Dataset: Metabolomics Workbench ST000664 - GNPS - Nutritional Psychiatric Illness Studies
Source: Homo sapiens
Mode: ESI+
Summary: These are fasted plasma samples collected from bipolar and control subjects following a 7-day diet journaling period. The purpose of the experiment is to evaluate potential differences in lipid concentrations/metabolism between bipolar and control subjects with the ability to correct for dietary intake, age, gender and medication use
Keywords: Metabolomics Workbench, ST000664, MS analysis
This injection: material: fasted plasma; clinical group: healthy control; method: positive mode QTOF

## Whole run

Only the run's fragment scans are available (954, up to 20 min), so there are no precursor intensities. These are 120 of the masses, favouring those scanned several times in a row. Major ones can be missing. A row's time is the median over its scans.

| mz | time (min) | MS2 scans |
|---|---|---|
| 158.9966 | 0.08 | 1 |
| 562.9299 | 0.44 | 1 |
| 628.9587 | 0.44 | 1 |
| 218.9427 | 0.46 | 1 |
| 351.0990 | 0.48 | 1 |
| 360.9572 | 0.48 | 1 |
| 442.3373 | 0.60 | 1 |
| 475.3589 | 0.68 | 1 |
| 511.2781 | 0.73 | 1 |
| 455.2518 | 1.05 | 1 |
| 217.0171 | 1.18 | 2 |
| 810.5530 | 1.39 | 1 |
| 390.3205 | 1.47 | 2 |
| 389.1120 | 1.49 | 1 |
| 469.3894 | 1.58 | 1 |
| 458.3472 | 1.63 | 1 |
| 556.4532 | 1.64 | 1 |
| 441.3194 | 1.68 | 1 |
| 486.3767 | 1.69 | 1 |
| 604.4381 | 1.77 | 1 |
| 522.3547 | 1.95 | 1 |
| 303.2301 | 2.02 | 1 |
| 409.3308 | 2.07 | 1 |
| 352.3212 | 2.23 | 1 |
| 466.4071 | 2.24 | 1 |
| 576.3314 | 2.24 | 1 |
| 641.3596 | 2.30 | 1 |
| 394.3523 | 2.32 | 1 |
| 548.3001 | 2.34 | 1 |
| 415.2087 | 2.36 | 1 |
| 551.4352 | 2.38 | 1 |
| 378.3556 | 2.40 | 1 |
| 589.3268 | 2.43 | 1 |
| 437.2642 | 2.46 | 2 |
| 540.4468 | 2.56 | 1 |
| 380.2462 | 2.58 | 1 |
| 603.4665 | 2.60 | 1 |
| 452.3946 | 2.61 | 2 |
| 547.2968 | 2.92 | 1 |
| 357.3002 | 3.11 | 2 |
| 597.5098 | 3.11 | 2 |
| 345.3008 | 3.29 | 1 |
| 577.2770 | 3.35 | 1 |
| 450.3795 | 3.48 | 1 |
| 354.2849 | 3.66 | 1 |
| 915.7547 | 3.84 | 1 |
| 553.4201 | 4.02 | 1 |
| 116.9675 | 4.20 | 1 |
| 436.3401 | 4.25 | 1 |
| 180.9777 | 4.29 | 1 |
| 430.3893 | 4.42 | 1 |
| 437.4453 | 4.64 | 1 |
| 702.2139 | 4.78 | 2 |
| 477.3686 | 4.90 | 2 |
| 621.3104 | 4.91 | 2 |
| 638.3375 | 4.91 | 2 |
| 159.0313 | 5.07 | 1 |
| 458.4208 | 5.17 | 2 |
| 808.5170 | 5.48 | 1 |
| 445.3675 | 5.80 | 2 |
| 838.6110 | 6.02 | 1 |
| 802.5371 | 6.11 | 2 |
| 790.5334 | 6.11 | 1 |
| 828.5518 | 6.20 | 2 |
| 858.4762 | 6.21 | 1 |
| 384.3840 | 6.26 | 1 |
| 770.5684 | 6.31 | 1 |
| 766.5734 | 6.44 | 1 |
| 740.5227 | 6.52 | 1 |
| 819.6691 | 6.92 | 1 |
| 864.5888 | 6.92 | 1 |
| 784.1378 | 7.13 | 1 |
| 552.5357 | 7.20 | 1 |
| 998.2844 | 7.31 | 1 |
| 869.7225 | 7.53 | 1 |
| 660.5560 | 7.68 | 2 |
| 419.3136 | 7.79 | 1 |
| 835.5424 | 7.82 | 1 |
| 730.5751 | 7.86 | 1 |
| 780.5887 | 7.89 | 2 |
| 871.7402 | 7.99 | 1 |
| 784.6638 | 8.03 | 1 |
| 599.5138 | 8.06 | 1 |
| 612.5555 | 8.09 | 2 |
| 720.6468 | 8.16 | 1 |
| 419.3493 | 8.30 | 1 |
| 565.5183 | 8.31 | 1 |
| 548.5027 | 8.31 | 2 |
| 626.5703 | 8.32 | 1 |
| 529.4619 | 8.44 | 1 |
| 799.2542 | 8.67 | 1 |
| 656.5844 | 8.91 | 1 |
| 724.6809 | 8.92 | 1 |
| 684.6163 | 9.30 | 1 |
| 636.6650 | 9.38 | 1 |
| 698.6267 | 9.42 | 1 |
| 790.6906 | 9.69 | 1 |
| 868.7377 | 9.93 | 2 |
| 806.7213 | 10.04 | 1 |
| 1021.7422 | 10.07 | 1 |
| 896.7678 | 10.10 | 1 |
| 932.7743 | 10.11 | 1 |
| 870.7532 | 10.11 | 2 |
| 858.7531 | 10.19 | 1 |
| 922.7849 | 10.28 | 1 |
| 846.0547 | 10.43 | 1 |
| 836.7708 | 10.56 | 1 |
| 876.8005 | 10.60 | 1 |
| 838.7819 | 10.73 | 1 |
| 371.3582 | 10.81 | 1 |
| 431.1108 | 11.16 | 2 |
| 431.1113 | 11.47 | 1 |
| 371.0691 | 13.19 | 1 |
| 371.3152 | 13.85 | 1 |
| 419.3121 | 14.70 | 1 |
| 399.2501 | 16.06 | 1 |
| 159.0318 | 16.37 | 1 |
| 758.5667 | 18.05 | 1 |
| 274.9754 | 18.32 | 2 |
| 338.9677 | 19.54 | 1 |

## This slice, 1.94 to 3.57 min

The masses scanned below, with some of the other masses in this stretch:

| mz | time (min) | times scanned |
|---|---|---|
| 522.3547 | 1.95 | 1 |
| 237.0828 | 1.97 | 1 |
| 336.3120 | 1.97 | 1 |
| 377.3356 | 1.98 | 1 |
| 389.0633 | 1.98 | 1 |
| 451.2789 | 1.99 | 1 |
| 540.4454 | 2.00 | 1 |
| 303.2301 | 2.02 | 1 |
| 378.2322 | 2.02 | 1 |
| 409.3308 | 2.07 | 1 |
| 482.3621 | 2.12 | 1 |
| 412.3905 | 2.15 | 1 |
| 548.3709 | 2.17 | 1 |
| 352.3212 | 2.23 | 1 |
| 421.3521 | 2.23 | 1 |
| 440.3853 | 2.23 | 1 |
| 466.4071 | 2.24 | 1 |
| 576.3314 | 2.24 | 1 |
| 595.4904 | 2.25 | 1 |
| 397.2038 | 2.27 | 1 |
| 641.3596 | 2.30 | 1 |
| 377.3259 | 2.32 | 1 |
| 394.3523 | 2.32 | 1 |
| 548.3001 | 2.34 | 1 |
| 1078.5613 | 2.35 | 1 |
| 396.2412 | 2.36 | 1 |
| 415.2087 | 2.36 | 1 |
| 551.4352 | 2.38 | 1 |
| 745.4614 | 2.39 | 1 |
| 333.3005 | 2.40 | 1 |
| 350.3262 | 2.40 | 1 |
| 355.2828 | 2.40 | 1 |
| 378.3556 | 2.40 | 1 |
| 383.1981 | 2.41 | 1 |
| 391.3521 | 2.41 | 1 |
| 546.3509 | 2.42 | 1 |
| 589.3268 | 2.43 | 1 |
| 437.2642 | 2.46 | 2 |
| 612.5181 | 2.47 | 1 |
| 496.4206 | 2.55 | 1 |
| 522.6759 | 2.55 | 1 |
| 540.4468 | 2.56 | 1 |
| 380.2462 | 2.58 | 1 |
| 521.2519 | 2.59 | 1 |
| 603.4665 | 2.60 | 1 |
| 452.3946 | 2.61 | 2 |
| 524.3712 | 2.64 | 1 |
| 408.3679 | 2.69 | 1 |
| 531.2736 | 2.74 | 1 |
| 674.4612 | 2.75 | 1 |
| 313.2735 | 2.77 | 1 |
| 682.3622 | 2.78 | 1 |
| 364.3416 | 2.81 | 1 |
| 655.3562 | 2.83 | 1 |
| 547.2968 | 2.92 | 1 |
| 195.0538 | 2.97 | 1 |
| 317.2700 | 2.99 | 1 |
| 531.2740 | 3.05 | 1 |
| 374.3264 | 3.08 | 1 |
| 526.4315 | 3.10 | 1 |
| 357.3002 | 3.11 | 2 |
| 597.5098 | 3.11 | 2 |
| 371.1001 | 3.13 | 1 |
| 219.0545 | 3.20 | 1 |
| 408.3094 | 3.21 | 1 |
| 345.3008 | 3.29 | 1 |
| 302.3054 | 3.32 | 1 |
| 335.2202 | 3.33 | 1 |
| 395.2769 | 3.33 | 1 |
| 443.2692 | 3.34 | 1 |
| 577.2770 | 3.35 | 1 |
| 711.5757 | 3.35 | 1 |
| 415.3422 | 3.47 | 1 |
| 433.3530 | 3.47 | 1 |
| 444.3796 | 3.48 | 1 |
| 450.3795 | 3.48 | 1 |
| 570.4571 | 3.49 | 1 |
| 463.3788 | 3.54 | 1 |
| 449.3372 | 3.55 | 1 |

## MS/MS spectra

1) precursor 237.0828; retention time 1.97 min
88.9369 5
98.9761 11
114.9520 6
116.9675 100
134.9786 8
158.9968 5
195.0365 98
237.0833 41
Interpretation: Reads as inorganic or metal-containing ion. (p = 0.93)

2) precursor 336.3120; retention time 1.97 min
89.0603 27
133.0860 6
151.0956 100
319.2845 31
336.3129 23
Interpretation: Composition C18H42NO4+; not identified further.

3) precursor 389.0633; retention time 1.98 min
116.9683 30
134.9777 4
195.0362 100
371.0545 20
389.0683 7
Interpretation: The ion at 195.0362 would be the monomer if this is a proton-bound dimer. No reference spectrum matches. Formula: undetermined. Losses from the precursor: H2O to 371.0545.

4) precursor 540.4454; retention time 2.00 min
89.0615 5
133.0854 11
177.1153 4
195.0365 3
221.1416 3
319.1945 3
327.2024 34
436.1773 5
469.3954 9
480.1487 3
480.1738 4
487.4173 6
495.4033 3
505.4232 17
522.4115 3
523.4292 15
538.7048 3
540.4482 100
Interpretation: Ion formula probably C28H62NO8+. This scan alone may not settle the call.

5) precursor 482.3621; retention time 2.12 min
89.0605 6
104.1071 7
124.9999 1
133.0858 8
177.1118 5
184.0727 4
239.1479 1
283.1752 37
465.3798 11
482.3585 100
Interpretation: Ion formula probably C24H53NO6P+.

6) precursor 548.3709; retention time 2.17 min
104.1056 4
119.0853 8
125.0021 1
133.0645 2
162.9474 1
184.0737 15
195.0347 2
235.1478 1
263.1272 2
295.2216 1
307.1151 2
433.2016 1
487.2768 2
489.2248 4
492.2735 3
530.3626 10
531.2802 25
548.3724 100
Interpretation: Composition C28H55NO7P+; not identified further.

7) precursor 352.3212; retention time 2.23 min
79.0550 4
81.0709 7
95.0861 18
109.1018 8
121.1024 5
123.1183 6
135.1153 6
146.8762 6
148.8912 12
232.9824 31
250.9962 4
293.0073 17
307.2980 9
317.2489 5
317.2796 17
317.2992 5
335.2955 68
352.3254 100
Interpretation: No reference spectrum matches. Formula: undetermined. Losses from the precursor: NH3 to 335.2955. Small ions: 121.1024 C9H13+, 109.1018 C8H13+, 95.0861 C7H11+, 81.0709 C6H9+, 79.0550 C6H7+.

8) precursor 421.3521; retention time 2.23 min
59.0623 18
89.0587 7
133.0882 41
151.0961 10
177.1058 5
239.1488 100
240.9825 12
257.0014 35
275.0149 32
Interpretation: Ion formula probably C23H49O6+. This scan alone may not settle the call.

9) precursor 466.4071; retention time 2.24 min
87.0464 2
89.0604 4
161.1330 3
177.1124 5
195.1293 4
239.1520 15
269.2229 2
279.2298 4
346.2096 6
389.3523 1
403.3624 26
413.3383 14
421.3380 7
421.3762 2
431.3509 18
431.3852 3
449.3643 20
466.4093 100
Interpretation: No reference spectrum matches. Formula: undetermined. Small ions: 161.1330 C12H17+, 89.0604 C4H9O2+.

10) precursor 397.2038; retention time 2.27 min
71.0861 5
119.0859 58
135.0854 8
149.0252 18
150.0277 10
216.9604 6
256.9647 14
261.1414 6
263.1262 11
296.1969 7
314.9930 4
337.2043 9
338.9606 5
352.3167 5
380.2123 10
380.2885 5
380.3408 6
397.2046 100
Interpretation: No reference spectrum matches. Formula: undetermined. Small ions: 119.0859 C9H11+, 71.0861 C5H11+.

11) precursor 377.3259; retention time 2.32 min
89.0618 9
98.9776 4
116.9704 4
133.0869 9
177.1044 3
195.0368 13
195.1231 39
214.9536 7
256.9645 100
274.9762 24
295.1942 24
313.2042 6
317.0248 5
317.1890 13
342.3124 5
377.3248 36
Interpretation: Ion formula probably C21H45O5+.

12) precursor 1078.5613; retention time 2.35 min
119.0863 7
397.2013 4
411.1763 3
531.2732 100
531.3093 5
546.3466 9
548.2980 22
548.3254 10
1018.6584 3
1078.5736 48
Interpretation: Ion formula probably C66H80NO12+. Another ion of the same compound would help confirm this. Some main peaks are unassigned, so the spectrum may be mixed.

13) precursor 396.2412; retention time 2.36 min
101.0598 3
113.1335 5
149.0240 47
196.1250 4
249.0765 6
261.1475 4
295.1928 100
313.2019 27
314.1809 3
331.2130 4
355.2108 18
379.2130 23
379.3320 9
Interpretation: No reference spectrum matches. Candidate ion formulas, none certain: C18H38NO6S+, score 0.35.

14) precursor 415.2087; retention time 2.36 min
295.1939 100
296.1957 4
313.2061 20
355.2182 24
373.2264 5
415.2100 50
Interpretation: Ion formula probably C22H32NaO6+. This scan alone may not settle the call. Some main peaks are unassigned, so the spectrum may be mixed.

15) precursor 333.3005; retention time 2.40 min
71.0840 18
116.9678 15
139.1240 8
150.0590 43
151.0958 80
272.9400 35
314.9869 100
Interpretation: Composition C19H41O4+; not identified further. This scan alone may not settle the call.

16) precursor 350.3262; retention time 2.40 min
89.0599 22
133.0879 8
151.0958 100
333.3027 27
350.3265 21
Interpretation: Tentatively 2-[2-(2-tridecoxyethoxy)ethoxy]ethanol, CCCCCCCCCCCCCOCCOCCOCCO or a related isomer (C19H40O4, [M+NH4]+). (p = 0.51). Likely class: Organooxygen compounds.
Annotated peaks:
- m/z 151.0958 C6H15O4+
- m/z 333.3027 C19H41O4+ (loss of NH3)
- m/z 350.3265 C19H44NO4+ precursor

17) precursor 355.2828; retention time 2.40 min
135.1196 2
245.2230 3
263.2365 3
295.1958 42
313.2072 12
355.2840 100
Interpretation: Appears at about the same time as scan 16, and together they fit one molecule, C19H40O4, as [M+NH4]+ there and [M+Na]+ here. The ion is then C19H40NaO4+.

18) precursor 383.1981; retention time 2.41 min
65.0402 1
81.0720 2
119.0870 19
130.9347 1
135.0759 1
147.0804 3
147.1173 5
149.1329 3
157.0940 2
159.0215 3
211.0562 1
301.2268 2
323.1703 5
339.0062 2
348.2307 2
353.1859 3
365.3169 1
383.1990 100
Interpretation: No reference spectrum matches. Formula: undetermined. Small ions: 149.1329 C11H17+, 147.1173 C11H15+.

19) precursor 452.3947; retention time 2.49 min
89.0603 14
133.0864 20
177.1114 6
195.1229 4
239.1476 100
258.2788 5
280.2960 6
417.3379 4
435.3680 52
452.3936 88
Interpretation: Composition C24H54NO6+; not identified further. This scan alone may not settle the call.

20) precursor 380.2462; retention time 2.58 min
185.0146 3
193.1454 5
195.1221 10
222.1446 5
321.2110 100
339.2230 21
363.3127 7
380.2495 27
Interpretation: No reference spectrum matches. Candidate ion formulas, none certain: C18H38NO5S+, score 0.36.

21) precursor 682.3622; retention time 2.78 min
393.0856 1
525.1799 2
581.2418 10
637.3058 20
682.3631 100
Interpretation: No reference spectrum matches. Candidate ion formulas, none certain: C35H56NO10S+, score 0.21. Losses from the precursor: C2H7N to 637.3058.

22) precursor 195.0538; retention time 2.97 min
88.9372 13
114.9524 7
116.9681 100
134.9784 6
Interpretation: Reads as inorganic or metal-containing ion. (p = 0.80)

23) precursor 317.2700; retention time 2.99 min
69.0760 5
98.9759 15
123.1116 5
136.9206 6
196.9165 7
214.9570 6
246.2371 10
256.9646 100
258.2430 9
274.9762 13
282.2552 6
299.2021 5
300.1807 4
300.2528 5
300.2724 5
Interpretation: Composition C18H37O4+; not identified further. This scan alone may not settle the call. Some main peaks are unassigned, so the spectrum may be mixed.

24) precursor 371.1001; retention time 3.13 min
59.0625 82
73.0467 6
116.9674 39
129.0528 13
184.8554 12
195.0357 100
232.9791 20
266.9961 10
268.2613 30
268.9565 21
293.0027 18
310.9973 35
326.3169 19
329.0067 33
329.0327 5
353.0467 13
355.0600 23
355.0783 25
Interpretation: Reads as siloxane background ion. This scan alone may not settle the call. (p = 0.93)

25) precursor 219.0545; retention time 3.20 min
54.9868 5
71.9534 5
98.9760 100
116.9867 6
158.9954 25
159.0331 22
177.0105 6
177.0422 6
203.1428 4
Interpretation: Reads as metal adduct ion. (p = 0.60)

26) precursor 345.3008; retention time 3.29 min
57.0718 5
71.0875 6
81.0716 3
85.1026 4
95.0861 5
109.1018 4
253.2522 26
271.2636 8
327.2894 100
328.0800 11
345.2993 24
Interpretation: A weak lead: MG 17:0, C20H40O4, [M+H]+. (p = 0.62).
Annotated peaks:
- m/z 95.0861 C7H11+
- m/z 253.2522 C17H33O+ (loss of C3H8O3)
- m/z 271.2636 C17H35O2+ (loss of C3H6O2)
- m/z 327.2894 C20H39O3+ (loss of H2O)
- m/z 345.2993 C20H41O4+ precursor

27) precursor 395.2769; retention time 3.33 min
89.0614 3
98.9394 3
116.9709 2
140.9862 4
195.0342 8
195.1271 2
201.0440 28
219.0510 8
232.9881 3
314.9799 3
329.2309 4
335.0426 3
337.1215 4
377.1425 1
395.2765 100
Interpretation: Composition C21H40NaO5+; not identified further. Another ion of the same compound would help confirm this.

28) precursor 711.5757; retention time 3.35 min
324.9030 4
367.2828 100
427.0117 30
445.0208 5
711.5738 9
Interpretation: Comes out with scan 26, and together they fit one molecule, C20H40O4, as [M+H]+ there and [2M+Na]+ here. That would make the ion C40H80NaO8+.
Annotated peaks:
- m/z 367.2828 C20H40NaO4+
- m/z 711.5738 C40H80NaO8+ precursor

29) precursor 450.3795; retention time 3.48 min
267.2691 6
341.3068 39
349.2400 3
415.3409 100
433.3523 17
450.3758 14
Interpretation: Tentatively 3-(2,3-Dihydroxypropoxy)-2-hydroxypropyl stearate, CCCCCCCCCCCCCCCCCC(=O)OCC(O)COCC(O)CO or a related isomer (C24H48O6, [M+NH4]+). (p = 0.65). Likely class: Glycerolipids.
Annotated peaks:
- m/z 341.3068 C21H41O3+
- m/z 415.3409 C24H47O5+ (loss of H2O + NH3)
- m/z 433.3523 C24H49O6+ (loss of NH3)
- m/z 450.3758 C24H52NO6+ precursor

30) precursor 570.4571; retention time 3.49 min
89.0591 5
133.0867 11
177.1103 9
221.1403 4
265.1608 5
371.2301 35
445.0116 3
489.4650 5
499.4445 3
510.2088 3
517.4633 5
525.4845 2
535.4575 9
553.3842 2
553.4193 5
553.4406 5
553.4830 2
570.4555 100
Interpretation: Ion formula probably C29H64NO9+. (p = 0.56).
Ranked candidates for C29H60O9 [M+NH4]+:
- 7% CCCCCCCCCCCCCOCCOCCOCCOCCOCCOCCOCCOCCO
- 4% CC(C)CCCCCCCCCCOCCOCCOCCOCCOCCOCCOCCOCCO
- 89% other
Annotated peaks:
- m/z 89.0591 C4H9O2+
- m/z 133.0867 C6H13O3+
- m/z 221.1403 C10H21O5+
- m/z 371.2301 C16H35O9+
- m/z 570.4555 C29H64NO9+ precursor

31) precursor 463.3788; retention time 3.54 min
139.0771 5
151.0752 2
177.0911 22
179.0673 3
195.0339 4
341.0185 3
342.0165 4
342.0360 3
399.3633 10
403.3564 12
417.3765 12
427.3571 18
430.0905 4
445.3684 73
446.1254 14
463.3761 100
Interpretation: Likely formula C29H50O4 ([M+H]+, ion C29H51O4+). (p = 0.86).
Ranked candidates for C29H50O4 [M+H]+:
- 12% CC1=C(C)C(=O)C2(CCC(C)(O)CCCC(C)CCCC(C)CCCC(C)C)OC2(C)C1=O
- 11% Alpha-Tocospiro A, CC(=O)C1(O)C(C)=C(C)C(=O)C12CCC(C)(CCCC(C)CCCC(C)CCCC(C)C)O2
- 11% CC1=C(CCC(C)(O)CCCC(C)CCCC(C)CCCC(C)C)C(=O)C2(C)OC2(C)C1=O
- 5% CC(=O)C12OC(C)(CCCC(C)CCCC(C)CCCC(C)C)CCC1(O)C(=O)C(C)=C2C
- 3% CC1=C2CCC(C)(CCCC(C)CCCC(C)CCCC(C)C)OC23OC3(C)C(C)(O)C1=O
- 58% other
Annotated peaks:
- m/z 177.0911 C11H13O2+
- m/z 399.3633 C28H47O+ (loss of CH2O2 + H2O)
- m/z 403.3564 C27H47O2+ (loss of C2H4O2)
- m/z 427.3571 C29H47O2+ (loss of 2 H2O)
- m/z 445.3684 C29H49O3+ (loss of H2O)
- m/z 463.3761 C29H51O4+ precursor

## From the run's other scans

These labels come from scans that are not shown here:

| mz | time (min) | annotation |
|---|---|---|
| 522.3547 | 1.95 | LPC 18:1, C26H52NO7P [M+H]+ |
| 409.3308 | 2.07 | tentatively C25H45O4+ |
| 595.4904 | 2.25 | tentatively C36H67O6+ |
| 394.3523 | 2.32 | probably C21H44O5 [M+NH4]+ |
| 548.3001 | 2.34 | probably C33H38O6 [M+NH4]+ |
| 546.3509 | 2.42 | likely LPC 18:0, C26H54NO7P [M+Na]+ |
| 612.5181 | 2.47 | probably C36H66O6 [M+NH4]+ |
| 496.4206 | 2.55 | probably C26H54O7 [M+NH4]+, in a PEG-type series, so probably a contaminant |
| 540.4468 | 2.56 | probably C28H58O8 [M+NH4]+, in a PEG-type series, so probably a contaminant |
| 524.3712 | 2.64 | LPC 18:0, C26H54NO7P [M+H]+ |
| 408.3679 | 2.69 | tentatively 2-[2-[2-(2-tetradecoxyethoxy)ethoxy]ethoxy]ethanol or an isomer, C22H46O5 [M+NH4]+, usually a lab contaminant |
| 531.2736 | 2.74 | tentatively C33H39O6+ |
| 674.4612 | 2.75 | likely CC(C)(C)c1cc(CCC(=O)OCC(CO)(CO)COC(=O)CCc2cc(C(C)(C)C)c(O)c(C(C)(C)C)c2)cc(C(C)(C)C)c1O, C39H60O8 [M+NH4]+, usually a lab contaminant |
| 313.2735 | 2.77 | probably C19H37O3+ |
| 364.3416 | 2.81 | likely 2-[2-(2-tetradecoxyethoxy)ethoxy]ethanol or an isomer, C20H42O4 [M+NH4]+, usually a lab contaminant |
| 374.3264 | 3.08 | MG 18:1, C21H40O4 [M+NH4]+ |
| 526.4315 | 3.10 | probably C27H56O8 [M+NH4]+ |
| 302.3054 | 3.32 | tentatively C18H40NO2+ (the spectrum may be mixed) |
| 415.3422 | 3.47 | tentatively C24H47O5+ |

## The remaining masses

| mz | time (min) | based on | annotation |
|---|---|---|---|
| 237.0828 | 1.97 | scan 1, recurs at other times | probably an inorganic or metal-containing ion (perhaps background, or a peak's tail) |
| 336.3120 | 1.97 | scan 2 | probably C18H42NO4+ |
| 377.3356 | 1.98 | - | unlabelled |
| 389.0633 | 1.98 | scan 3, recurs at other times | unlabelled (perhaps background, or a peak's tail) |
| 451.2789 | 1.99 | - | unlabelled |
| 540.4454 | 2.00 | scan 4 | tentatively C28H62NO8+, in a PEG-type series, so probably a contaminant |
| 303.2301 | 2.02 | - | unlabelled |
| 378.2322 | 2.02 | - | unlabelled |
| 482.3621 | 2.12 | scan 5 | tentatively C24H53NO6P+ |
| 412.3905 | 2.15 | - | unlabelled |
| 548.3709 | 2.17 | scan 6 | probably C28H55NO7P+ |
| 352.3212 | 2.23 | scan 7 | unlabelled |
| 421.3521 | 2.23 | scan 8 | tentatively C23H49O6+ |
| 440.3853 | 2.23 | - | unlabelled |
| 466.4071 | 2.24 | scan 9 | unlabelled |
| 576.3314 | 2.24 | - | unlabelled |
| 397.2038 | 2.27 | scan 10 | unlabelled |
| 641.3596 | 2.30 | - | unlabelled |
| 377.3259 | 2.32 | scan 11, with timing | probably [M+H]+ of the molecule that gives 394.3523 (C21H44O5) |
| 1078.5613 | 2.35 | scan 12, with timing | probably [2M+NH4]+ of the molecule that gives 548.3001 (C33H38O6) |
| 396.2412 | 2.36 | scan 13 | unlabelled |
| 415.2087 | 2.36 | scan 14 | tentatively C22H32NaO6+ (the spectrum may be mixed) |
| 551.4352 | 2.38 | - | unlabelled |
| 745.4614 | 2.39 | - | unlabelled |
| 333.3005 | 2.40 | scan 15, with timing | probably [M+H]+ of the molecule that gives 350.3262 (tentatively 2-[2-(2-tridecoxyethoxy)ethoxy]ethanol or an isomer), usually a lab contaminant |
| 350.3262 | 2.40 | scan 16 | tentatively 2-[2-(2-tridecoxyethoxy)ethoxy]ethanol or an isomer, C19H40O4 [M+NH4]+, usually a lab contaminant |
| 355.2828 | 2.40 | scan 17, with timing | probably [M+Na]+ of the molecule that gives 350.3262 (tentatively 2-[2-(2-tridecoxyethoxy)ethoxy]ethanol or an isomer), usually a lab contaminant |
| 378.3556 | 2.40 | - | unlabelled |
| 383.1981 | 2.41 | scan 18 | unlabelled |
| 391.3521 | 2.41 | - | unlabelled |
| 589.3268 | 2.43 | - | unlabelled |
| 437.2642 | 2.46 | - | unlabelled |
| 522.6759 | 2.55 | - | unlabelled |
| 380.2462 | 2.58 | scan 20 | unlabelled |
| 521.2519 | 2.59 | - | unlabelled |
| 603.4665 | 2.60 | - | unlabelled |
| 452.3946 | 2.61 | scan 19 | probably C24H54NO6+, in a PEG-type series, so probably a contaminant |
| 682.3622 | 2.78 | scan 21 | unlabelled |
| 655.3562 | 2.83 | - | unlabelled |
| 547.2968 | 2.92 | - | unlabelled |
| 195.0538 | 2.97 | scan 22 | probably an inorganic or metal-containing ion |
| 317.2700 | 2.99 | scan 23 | probably C18H37O4+ (the spectrum may be mixed) |
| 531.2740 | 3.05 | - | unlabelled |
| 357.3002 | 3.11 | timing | probably [M+H]+ of the molecule that gives 374.3264 (MG 18:1) |
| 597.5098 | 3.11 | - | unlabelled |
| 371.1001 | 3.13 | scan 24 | probably a siloxane background ion |
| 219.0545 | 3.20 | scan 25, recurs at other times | probably a metal adduct ion (perhaps background, or a peak's tail) |
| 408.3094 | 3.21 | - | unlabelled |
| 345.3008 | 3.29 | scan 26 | tentatively MG 17:0, C20H40O4 [M+H]+ |
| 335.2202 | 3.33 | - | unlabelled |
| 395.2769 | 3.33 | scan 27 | probably C21H40NaO5+ |
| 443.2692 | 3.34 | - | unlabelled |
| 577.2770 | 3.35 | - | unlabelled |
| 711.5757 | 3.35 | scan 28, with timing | probably [2M+Na]+ of the molecule that gives 345.3008 (tentatively MG 17:0) |
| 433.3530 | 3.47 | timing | probably [M+H]+ of the molecule that gives 450.3795 (C24H48O6), usually a lab contaminant |
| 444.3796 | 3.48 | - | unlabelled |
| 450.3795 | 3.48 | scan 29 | tentatively 3-(2,3-Dihydroxypropoxy)-2-hydroxypropyl stearate or an isomer, C24H48O6 [M+NH4]+, usually a lab contaminant |
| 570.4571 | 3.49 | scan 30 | tentatively C29H64NO9+ |
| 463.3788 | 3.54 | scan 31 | probably C29H50O4 [M+H]+ |
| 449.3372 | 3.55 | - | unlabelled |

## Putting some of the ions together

- At 2.32 min, 2 masses probably come from one molecule, C21H44O5: 394.3523 [M+NH4]+ and 377.3259 [M+H]+.
- At 2.34 min, 2 masses probably come from one molecule, C33H38O6: 548.3001 [M+NH4]+ and 1078.5613 [2M+NH4]+.
- At 2.40 min, 3 masses probably come from one molecule, tentatively 2-[2-(2-tridecoxyethoxy)ethoxy]ethanol or an isomer (C19H40O4), usually a lab contaminant: 350.3262 [M+NH4]+, 333.3005 [M+H]+ and 355.2828 [M+Na]+.
- At 3.08 min, 2 masses probably come from one molecule, MG 18:1 (C21H40O4): 374.3264 [M+NH4]+ and 357.3002 [M+H]+.
- At 3.29 min, 2 masses probably come from one molecule, tentatively MG 17:0 (C20H40O4): 345.3008 [M+H]+ and 711.5757 [2M+Na]+.
- At 3.48 min, 2 masses probably come from one molecule, tentatively 3-(2,3-Dihydroxypropoxy)-2-hydroxypropyl stearate or an isomer (C24H48O6), usually a lab contaminant: 450.3795 [M+NH4]+ and 433.3530 [M+H]+.